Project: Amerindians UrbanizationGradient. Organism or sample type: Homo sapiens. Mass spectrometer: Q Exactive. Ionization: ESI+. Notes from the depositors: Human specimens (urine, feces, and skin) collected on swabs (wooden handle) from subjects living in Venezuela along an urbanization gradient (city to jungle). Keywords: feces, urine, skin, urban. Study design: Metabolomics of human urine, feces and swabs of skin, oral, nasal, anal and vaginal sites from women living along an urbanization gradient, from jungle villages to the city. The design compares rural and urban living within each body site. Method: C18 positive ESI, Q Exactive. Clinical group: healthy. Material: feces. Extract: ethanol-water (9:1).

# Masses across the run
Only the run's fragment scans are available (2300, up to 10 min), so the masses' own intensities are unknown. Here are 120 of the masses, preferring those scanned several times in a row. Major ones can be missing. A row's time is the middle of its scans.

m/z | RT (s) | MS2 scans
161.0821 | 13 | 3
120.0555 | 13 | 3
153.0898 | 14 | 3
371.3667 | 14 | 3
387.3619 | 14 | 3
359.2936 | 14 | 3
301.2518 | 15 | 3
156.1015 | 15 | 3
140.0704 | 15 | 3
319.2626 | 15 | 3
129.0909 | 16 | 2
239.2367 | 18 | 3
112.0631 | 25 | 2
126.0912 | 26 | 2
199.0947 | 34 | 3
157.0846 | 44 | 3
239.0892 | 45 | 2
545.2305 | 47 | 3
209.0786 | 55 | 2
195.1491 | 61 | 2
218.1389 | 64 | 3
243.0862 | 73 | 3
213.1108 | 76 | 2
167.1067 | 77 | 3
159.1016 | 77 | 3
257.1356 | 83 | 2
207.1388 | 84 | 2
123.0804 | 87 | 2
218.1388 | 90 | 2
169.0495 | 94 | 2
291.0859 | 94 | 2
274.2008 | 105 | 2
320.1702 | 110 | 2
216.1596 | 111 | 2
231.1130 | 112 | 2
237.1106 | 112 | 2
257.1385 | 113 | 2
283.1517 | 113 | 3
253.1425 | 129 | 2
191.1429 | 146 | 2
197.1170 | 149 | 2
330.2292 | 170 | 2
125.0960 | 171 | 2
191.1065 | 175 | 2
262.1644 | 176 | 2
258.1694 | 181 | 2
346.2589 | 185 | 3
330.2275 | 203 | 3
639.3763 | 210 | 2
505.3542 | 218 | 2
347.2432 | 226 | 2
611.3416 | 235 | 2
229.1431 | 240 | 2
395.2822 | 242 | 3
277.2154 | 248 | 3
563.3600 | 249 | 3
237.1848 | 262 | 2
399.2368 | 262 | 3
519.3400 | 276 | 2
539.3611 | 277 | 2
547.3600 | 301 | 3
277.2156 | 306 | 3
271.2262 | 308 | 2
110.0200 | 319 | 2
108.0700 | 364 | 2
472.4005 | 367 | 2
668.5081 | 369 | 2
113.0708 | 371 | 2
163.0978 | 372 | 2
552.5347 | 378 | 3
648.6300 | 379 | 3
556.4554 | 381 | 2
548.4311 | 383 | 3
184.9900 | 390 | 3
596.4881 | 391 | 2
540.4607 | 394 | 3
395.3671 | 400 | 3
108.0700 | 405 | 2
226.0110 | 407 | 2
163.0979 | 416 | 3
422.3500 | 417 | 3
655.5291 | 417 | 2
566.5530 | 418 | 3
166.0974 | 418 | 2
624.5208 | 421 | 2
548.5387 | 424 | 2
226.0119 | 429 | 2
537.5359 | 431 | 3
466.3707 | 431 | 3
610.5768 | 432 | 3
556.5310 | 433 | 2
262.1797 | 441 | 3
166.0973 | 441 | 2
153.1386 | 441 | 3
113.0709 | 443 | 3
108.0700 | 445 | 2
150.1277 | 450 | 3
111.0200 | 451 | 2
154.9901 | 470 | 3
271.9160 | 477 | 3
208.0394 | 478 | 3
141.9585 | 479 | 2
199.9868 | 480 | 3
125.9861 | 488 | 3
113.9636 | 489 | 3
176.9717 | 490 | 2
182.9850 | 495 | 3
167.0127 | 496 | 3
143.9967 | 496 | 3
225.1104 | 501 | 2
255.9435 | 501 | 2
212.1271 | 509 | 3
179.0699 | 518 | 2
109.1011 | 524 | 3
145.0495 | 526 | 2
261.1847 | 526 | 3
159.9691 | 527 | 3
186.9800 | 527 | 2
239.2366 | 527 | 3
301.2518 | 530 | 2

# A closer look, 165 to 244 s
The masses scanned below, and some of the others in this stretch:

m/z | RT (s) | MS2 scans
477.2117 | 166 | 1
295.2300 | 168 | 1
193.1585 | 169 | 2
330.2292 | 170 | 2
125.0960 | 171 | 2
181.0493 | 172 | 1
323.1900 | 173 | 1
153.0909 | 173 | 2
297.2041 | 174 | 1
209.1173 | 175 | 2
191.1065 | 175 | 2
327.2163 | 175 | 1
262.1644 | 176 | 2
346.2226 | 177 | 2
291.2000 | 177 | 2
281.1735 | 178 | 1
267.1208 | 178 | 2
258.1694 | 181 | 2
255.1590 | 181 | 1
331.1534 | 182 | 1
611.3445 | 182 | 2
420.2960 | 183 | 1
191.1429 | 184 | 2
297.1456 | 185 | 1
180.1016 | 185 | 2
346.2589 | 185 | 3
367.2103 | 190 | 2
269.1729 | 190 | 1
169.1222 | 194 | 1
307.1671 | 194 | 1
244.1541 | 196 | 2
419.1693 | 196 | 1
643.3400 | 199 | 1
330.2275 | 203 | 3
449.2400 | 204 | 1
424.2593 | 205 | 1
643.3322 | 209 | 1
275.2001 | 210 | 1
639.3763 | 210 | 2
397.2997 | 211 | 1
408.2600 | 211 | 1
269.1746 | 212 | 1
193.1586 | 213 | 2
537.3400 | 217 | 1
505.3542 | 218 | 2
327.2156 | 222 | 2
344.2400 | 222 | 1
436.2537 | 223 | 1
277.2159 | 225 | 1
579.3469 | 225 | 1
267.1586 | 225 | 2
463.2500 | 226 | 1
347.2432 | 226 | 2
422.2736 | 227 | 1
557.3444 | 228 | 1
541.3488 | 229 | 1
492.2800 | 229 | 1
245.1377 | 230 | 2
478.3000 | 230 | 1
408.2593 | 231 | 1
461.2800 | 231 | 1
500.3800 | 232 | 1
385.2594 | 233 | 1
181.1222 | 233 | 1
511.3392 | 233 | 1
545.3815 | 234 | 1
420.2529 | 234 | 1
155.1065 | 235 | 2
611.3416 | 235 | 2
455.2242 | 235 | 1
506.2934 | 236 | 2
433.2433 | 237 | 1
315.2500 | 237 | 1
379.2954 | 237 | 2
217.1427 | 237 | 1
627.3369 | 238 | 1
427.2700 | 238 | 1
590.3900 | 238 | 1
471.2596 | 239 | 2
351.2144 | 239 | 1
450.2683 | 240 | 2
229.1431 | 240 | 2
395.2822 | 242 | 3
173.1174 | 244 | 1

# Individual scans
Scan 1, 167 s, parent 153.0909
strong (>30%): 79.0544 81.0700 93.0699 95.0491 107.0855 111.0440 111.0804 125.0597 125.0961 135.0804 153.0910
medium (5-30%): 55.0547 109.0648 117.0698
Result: Ion formula C9H13O2+; adduct and structure open. Confidence 1.00.
Fragment ions: 55.0547: C4H7+ loss of C5H6O2; 79.0544: C6H7+ loss of C3H6O2; 81.0700: C6H9+ loss of C3H4O2; 93.0699: C7H9+ loss of C2H4O2; 95.0491: C6H7O+ loss of C3H6O; 107.0855: C8H11+ loss of CH2O2; 109.0648: C7H9O+ loss of C2H4O; 111.0440: C6H7O2+ loss of C3H6; 111.0804: C7H11O+ loss of C2H2O; 117.0698: C9H9+ loss of 2 H2O; 125.0597: C7H9O2+ loss of C2H4; 135.0804: C9H11O+ loss of H2O; 153.0910: precursor

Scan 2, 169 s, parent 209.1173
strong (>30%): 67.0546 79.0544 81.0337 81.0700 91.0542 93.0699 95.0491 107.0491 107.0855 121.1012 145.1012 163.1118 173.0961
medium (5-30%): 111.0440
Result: Ion formula C12H17O3+; adduct and structure open. Confidence 1.00.
Fragment ions: 67.0546: C5H7+; 79.0544: C6H7+; 81.0337: C5H5O+; 81.0700: C6H9+; 91.0542: C7H7+; 93.0699: C7H9+; 95.0491: C6H7O+; 107.0491: C7H7O+; 107.0855: C8H11+; 111.0440: C6H7O2+ loss of C6H10O; 145.1012: C11H13+ loss of CH2O2 + H2O; 163.1118: C11H15O+ loss of CH2O2; 173.0961: C12H13O+ loss of 2 H2O

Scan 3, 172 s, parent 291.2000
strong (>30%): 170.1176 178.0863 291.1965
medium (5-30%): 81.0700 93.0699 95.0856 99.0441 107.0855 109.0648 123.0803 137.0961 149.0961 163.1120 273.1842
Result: Low-mass fragments fit 81.0700 C6H9+.

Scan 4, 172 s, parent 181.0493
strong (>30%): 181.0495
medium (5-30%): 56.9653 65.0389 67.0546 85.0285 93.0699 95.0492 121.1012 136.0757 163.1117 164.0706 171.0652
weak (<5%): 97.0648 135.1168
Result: Ion formula C9H9O4+; adduct and structure open.

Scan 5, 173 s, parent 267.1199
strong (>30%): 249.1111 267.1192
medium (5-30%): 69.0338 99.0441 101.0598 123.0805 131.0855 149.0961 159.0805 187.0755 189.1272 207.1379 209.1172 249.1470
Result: Low-mass fragments fit 131.0855 C10H11+, 69.0338 C4H5O+.

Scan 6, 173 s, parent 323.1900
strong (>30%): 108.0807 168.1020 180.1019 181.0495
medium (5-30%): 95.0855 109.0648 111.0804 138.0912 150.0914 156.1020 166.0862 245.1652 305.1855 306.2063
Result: Low-mass fragments fit 108.0807 C7H10N+, 95.0855 C7H11+.

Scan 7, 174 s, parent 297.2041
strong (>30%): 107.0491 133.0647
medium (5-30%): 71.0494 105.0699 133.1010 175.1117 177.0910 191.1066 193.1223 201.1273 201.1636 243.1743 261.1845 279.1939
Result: Best ion formula, uncertain: C17H29O4+. Confidence 0.75.
Fragment ions: 71.0494: C4H7O+; 105.0699: C8H9+; 107.0491: C7H7O+; 133.0647: C9H9O+; 193.1223: C12H17O2+; 201.1273: C14H17O+; 201.1636: C15H21+; 243.1743: C17H23O+ loss of 3 H2O; 261.1845: C17H25O2+ loss of 2 H2O; 279.1939: C17H27O3+ loss of H2O

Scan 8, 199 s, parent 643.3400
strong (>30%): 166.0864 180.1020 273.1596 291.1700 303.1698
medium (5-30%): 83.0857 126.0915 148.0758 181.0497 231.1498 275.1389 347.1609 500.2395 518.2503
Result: Low-mass fragments fit 83.0857 C6H11+.

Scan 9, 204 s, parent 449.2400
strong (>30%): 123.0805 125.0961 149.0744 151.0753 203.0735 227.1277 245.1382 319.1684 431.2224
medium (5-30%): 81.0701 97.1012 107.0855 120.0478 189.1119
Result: Low-mass fragments fit 107.0855 C8H11+, 97.1012 C7H13+, 81.0701 C6H9+.

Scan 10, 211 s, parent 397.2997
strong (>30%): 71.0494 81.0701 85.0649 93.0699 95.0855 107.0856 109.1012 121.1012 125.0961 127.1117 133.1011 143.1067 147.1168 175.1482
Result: Low-mass fragments fit 147.1168 C11H15+, 109.1012 C8H13+, 107.0856 C8H11+, 95.0855 C7H11+, 93.0699 C7H9+, 81.0701 C6H9+, 71.0494 C4H7O+.

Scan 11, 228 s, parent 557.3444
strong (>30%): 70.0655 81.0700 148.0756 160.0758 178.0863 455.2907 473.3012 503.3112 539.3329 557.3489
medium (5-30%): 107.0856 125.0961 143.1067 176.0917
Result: Losses from the precursor: H2O to 539.3329, 3 H2O to 503.3112. Low-mass fragments fit 107.0856 C8H11+, 81.0700 C6H9+, 70.0655 C4H8N+. Possible markers: 70.0655 (proline immonium). Tentative formulas, best first: C28H49N2O9+ 0.33.

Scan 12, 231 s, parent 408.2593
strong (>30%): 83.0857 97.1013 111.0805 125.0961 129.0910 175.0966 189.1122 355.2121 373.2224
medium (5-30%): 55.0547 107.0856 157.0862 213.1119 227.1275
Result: Best ion formula, uncertain: C19H38NO8+.
Fragment ions: 55.0547: C4H7+; 83.0857: C6H11+; 97.1013: C7H13+; 107.0856: C8H11+; 111.0805: C7H11O+; 129.0910: C7H13O2+; 157.0862: C8H13O3+; 175.0966: C8H15O4+; 189.1122: C9H17O4+; 213.1119: C11H17O4+; 355.2121: C19H31O6+ loss of 2 H2O + NH3; 373.2224: C19H33O7+ loss of H2O + NH3

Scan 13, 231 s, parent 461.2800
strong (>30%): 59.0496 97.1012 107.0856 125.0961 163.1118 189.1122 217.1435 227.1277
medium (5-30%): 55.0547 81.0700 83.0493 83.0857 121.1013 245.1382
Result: Low-mass fragments fit 107.0856 C8H11+, 97.1012 C7H13+, 83.0857 C6H11+, 81.0700 C6H9+, 59.0496 C3H7O+, 55.0547 C4H7+.

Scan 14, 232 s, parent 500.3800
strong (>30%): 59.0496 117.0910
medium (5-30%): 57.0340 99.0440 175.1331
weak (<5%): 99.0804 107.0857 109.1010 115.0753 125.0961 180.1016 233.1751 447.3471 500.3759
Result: [M+NH4]+ of C24H50O9; best candidate, uncertain: PPG (8), CC(O)COC(C)COC(C)COC(C)COC(C)COC(C)COC(C)COC(C)CO. Confidence 0.69. Class: Organooxygen compounds.
Ranked candidates for C24H50O9 [M+NH4]+: PPG (8), CC(O)COC(C)COC(C)COC(C)COC(C)COC(C)COC(C)COC(C)CO (0.69); CC(O)COC(C)COC(C)COC(C)COCC(C)OCC(C)OCC(C)OCC(C)O (0.06); not listed (0.25)
Fragment ions: 57.0340: C3H5O+; 59.0496: C3H7O+; 99.0440: C5H7O2+; 115.0753: C6H11O2+; 117.0910: C6H13O2+; 175.1331: C9H19O3+; 180.1016: C10H14NO2+; 233.1751: C12H25O4+; 500.3759: precursor

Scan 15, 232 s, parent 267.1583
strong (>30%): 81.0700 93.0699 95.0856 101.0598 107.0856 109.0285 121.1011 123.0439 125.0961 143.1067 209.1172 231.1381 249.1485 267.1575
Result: Ion formula C15H23O4+; adduct and structure open. Confidence 0.99.
Fragment ions: 81.0700: C6H9+; 93.0699: C7H9+; 95.0856: C7H11+; 101.0598: C5H9O2+; 107.0856: C8H11+; 109.0285: C6H5O2+; 123.0439: C7H7O2+; 143.1067: C8H15O2+; 209.1172: C12H17O3+ loss of C3H6O; 231.1381: C15H19O2+ loss of 2 H2O; 249.1485: C15H21O3+ loss of H2O; 267.1575: precursor

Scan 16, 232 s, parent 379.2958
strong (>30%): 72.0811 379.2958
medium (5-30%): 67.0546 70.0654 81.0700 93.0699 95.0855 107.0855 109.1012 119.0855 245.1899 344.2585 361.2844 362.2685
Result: Ion C22H39N2O3+, likely [M+H]+ of C22H38N2O3; structure open. Confidence 0.82.
Fragment ions: 67.0546: C5H7+; 70.0654: C4H8N+; 72.0811: C4H10N+; 81.0700: C6H9+; 93.0699: C7H9+; 95.0855: C7H11+; 107.0855: C8H11+; 109.1012: C8H13+; 119.0855: C9H11+; 245.1899: C17H25O+; 344.2585: C22H34NO2+ loss of H2O + NH3; 361.2844: C22H37N2O2+ loss of H2O; 362.2685: C22H36NO3+ loss of NH3; 379.2958: precursor

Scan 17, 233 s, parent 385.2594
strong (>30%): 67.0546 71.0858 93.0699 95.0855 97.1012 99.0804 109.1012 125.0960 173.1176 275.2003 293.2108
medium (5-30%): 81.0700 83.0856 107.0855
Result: Best ion formula, uncertain: C21H37O6+. Confidence 0.74.
Fragment ions: 67.0546: C5H7+; 71.0858: C5H11+; 81.0700: C6H9+; 83.0856: C6H11+; 93.0699: C7H9+; 95.0855: C7H11+; 97.1012: C7H13+; 99.0804: C6H11O+; 107.0855: C8H11+; 109.1012: C8H13+; 173.1176: C9H17O3+; 275.2003: C18H27O2+; 293.2108: C18H29O3+ loss of C3H8O3

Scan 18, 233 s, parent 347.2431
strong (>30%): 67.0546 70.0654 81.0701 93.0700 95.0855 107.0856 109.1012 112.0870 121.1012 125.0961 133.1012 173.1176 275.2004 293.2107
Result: Losses from the precursor: 3 H2O to 293.2107. Low-mass fragments fit 173.1176 C9H17O3+, 109.1012 C8H13+, 107.0856 C8H11+, 95.0855 C7H11+, 93.0700 C7H9+, 81.0701 C6H9+, 70.0654 C4H8N+, 67.0546 C5H7+. Possible markers: 70.0654 (proline immonium).

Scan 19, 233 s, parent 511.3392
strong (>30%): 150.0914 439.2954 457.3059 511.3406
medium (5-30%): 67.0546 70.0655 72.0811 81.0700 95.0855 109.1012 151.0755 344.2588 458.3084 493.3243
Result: Best ion formula, uncertain: C27H47N2O7+. Confidence 0.60.
Fragment ions: 67.0546: C5H7+; 70.0655: C4H8N+; 72.0811: C4H10N+; 81.0700: C6H9+; 95.0855: C7H11+; 109.1012: C8H13+; 150.0914: C9H12NO+; 151.0755: C9H11O2+; 344.2588: C22H34NO2+; 439.2954: C27H39N2O3+; 457.3059: C27H41N2O4+ loss of 3 H2O; 493.3243: C27H45N2O6+ loss of H2O; 511.3406: precursor

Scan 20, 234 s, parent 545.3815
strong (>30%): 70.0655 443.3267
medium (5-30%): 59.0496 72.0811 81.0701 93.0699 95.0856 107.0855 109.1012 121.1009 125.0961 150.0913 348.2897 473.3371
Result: Ion C28H53N2O8+, likely [M+H]+ of C28H52N2O8; structure open. Confidence 0.80.
Fragment ions: 59.0496: C3H7O+; 70.0655: C4H8N+; 72.0811: C4H10N+; 81.0701: C6H9+; 93.0699: C7H9+; 95.0856: C7H11+; 107.0855: C8H11+; 109.1012: C8H13+; 150.0913: C9H12NO+; 348.2897: C22H38NO2+; 443.3267: C27H43N2O3+; 473.3371: C28H45N2O4+

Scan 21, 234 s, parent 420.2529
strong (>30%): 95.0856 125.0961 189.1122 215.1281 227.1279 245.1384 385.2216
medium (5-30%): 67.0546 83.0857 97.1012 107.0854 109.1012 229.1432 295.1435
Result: Low-mass fragments fit 109.1012 C8H13+, 107.0854 C8H11+, 97.1012 C7H13+, 95.0856 C7H11+, 83.0857 C6H11+, 67.0546 C5H7+.

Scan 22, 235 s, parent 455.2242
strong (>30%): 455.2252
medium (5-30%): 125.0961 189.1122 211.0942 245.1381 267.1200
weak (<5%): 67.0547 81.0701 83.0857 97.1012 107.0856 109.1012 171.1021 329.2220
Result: Best ion formula, uncertain: C21H36NaO9+.
Fragment ions: 81.0701: C6H9+; 83.0857: C6H11+; 97.1012: C7H13+; 107.0856: C8H11+; 109.1012: C8H13+; 171.1021: C9H15O3+; 189.1122: C9H17O4+; 211.0942: C9H16NaO4+; 245.1381: C12H21O5+; 267.1200: C12H20NaO5+; 455.2252: precursor

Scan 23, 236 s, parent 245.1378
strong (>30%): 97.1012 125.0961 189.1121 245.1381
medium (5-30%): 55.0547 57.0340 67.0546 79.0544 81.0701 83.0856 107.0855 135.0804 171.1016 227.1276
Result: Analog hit: Diethyl 2-methyl-3-oxosuccinate | CCOC(=O)C(=O)C(C)C(=O)OCC | [M+H]+ | delta +42.0470 | +C3H6. 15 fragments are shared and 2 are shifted. Formula C12H20O5, [M+H]+. Treat the relationship as a lead only.
Fragment ions: 55.0547: C4H7+; 57.0340: C3H5O+; 67.0546: C5H7+; 79.0544: C6H7+; 81.0701: C6H9+; 83.0856: C6H11+; 97.1012: C7H13+; 107.0855: C8H11+; 135.0804: C9H11O+; 171.1016: C9H15O3+ loss of C3H6O2; 189.1121: C9H17O4+ loss of C3H4O; 245.1381: precursor

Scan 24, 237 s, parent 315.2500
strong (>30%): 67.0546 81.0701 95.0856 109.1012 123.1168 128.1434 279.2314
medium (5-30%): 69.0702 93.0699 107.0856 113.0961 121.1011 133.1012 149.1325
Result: Ion C18H35O4+, likely [M+H]+ of C18H34O4; structure open. Confidence 0.91. Class: Fatty Acyls.
Fragment ions: 67.0546: C5H7+; 69.0702: C5H9+; 81.0701: C6H9+; 93.0699: C7H9+; 95.0856: C7H11+; 107.0856: C8H11+; 109.1012: C8H13+; 113.0961: C7H13O+; 123.1168: C9H15+; 149.1325: C11H17+; 279.2314: C18H31O2+ loss of 2 H2O

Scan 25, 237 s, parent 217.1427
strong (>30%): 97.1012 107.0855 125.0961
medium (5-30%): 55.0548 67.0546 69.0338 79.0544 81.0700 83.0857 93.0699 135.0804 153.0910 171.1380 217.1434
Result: [M+H]+ of C11H20O4; best candidate, uncertain: azelaic acid monoethyl ester, CCOC(=O)CCCCCCCC(=O)O. Confidence 0.55.
Ranked candidates for C11H20O4 [M+H]+: azelaic acid monoethyl ester, CCOC(=O)CCCCCCCC(=O)O (0.55); Undecanedioic acid, O=C(O)CCCCCCCCCC(=O)O (0.03); not listed (0.42)
Fragment ions: 55.0548: C4H7+; 67.0546: C5H7+; 69.0338: C4H5O+; 79.0544: C6H7+; 81.0700: C6H9+; 83.0857: C6H11+; 93.0699: C7H9+; 97.1012: C7H13+; 107.0855: C8H11+; 135.0804: C9H11O+; 153.0910: C9H13O2+; 171.1380: C10H19O2+ loss of CH2O2; 217.1434: precursor

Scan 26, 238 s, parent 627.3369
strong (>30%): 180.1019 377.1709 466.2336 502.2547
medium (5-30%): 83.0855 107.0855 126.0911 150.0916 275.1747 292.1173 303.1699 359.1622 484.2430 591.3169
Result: Ion C33H47N4O8+, likely [M+H]+ of C33H46N4O8; structure open. Confidence 0.88. Class: Tetrapyrroles and derivatives.
Fragment ions: 83.0855: C6H11+; 107.0855: C8H11+; 126.0911: C7H12NO+; 150.0916: C9H12NO+; 180.1019: C10H14NO2+; 275.1747: C16H23N2O2+; 292.1173: C15H18NO5+; 303.1699: C17H23N2O3+; 377.1709: C19H25N2O6+; 466.2336: C26H32N3O5+; 484.2430: C26H34N3O6+; 502.2547: C26H36N3O7+; 591.3169: C33H43N4O6+ loss of 2 H2O

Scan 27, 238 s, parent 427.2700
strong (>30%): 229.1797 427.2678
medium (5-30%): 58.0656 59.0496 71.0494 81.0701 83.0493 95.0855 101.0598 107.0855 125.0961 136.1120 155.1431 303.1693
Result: Best ion formula, uncertain: C23H39O7+. Confidence 0.83.
Fragment ions: 59.0496: C3H7O+; 71.0494: C4H7O+; 81.0701: C6H9+; 83.0493: C5H7O+; 95.0855: C7H11+; 101.0598: C5H9O2+; 107.0855: C8H11+; 155.1431: C10H19O+; 229.1797: C13H25O3+; 427.2678: precursor

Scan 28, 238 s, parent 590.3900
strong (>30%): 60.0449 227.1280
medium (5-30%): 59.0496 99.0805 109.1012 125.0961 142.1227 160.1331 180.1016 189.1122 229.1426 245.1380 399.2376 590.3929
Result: Best ion formula, uncertain: C30H56NO10+. This ion alone may not settle the call. Confidence 0.56.
Fragment ions: 59.0496: C3H7O+; 60.0449: C2H6NO+; 99.0805: C6H11O+; 109.1012: C8H13+; 142.1227: C8H16NO+; 160.1331: C8H18NO2+; 180.1016: C10H14NO2+; 189.1122: C9H17O4+; 227.1280: C12H19O4+; 229.1426: C12H21O4+; 245.1380: C12H21O5+; 399.2376: C21H35O7+; 590.3929: precursor

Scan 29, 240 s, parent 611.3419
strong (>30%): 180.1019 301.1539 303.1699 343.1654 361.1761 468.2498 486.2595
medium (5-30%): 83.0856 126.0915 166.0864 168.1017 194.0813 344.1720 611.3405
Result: Ion C33H47N4O7+, likely [M+H]+ of C33H46N4O7; structure open. Confidence 0.95. Class: Tetrapyrroles and derivatives.
Fragment ions: 83.0856: C6H11+; 126.0915: C7H12NO+; 166.0864: C9H12NO2+; 168.1017: C9H14NO2+; 180.1019: C10H14NO2+; 194.0813: C10H12NO3+; 301.1539: C17H21N2O3+; 303.1699: C17H23N2O3+; 343.1654: C19H23N2O4+; 344.1720: C16H26NO7+; 361.1761: C19H25N2O5+; 468.2498: C26H34N3O5+; 486.2595: C26H36N3O6+; 611.3405: precursor

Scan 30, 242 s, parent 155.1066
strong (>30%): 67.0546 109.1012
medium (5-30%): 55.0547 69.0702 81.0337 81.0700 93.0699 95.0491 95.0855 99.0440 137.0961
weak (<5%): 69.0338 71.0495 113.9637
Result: Ion formula C9H15O2+; adduct and structure open. Confidence 1.00.
Fragment ions: 55.0547: C4H7+; 67.0546: C5H7+ loss of C4H8O2; 69.0702: C5H9+ loss of C4H6O2; 71.0495: C4H7O+ loss of C5H8O; 81.0337: C5H5O+ loss of C4H10O; 81.0700: C6H9+ loss of C3H6O2; 93.0699: C7H9+ loss of C2H6O2; 95.0491: C6H7O+ loss of C3H8O; 95.0855: C7H11+ loss of C2H4O2; 99.0440: C5H7O2+ loss of C4H8; 109.1012: C8H13+ loss of CH2O2; 137.0961: C9H13O+ loss of H2O

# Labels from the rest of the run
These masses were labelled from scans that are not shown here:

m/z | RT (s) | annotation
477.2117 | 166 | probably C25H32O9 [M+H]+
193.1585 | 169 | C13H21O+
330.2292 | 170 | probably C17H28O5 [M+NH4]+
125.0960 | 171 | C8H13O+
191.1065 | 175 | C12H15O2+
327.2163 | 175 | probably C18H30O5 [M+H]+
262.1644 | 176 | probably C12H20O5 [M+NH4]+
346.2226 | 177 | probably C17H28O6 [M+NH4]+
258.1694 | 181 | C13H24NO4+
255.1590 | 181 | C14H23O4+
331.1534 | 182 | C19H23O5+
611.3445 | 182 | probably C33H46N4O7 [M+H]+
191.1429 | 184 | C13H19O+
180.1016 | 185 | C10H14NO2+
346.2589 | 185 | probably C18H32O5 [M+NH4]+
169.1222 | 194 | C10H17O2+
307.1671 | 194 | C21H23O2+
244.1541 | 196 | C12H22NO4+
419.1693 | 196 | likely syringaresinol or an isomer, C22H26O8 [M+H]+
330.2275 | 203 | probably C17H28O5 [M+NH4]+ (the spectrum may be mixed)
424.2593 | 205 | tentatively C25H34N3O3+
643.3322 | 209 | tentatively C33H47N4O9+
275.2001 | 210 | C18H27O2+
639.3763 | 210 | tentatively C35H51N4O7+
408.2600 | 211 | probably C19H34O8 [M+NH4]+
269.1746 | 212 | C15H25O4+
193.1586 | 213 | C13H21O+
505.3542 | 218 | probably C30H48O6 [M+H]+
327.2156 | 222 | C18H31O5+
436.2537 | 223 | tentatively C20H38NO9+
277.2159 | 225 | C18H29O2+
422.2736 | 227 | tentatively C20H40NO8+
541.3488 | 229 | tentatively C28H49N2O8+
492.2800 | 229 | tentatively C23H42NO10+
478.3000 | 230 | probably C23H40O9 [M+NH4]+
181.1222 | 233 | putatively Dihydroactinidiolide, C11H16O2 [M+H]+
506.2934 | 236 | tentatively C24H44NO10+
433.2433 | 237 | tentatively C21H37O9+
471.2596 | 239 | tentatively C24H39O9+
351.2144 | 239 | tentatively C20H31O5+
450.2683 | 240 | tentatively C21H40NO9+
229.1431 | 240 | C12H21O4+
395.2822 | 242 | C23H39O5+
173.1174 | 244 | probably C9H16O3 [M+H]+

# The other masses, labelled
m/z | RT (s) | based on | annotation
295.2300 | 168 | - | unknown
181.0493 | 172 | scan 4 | probably C9H9O4+
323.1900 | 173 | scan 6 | unknown
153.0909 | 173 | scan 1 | C9H13O2+
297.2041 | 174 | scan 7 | tentatively C17H29O4+
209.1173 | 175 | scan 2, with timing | probably [M+H-2H2O]+ of the molecule that gives 262.1644 (C12H20O5)
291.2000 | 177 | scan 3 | unknown
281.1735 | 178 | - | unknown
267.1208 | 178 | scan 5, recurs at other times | unknown (perhaps background, or a peak's tail)
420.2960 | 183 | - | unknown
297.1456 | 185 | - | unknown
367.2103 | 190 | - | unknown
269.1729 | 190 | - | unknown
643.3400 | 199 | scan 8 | unknown
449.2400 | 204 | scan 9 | unknown
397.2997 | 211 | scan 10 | unknown
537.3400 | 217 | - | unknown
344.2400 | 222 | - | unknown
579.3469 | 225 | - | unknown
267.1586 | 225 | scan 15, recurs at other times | C15H23O4+ (perhaps background, or a peak's tail)
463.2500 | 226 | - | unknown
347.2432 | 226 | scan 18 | unknown
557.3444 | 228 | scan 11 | unknown
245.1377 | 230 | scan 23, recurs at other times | probably C12H20O5 [M+H]+ (perhaps background, or a peak's tail)
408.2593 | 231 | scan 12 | tentatively C19H38NO8+
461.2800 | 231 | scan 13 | unknown
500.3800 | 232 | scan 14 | tentatively PPG (8), C24H50O9 [M+NH4]+, usually a lab contaminant
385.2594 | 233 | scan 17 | tentatively C21H37O6+
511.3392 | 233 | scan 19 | tentatively C27H47N2O7+
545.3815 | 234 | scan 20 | probably C28H52N2O8 [M+H]+
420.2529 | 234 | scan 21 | unknown
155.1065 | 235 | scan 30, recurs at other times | C9H15O2+ (perhaps background, or a peak's tail)
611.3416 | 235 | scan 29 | probably C33H46N4O7 [M+H]+
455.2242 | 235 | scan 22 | tentatively C21H36NaO9+
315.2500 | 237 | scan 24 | probably C18H34O4 [M+H]+
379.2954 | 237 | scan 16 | probably C22H38N2O3 [M+H]+
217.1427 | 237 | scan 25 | tentatively azelaic acid monoethyl ester, C11H20O4 [M+H]+
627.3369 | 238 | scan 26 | probably C33H46N4O8 [M+H]+
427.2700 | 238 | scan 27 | tentatively C23H39O7+
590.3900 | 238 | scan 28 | tentatively C30H56NO10+

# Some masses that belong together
- At 176 s, 2 masses probably come from one molecule, C12H20O5: 262.1644 [M+NH4]+ and 209.1173 [M+H-2H2O]+.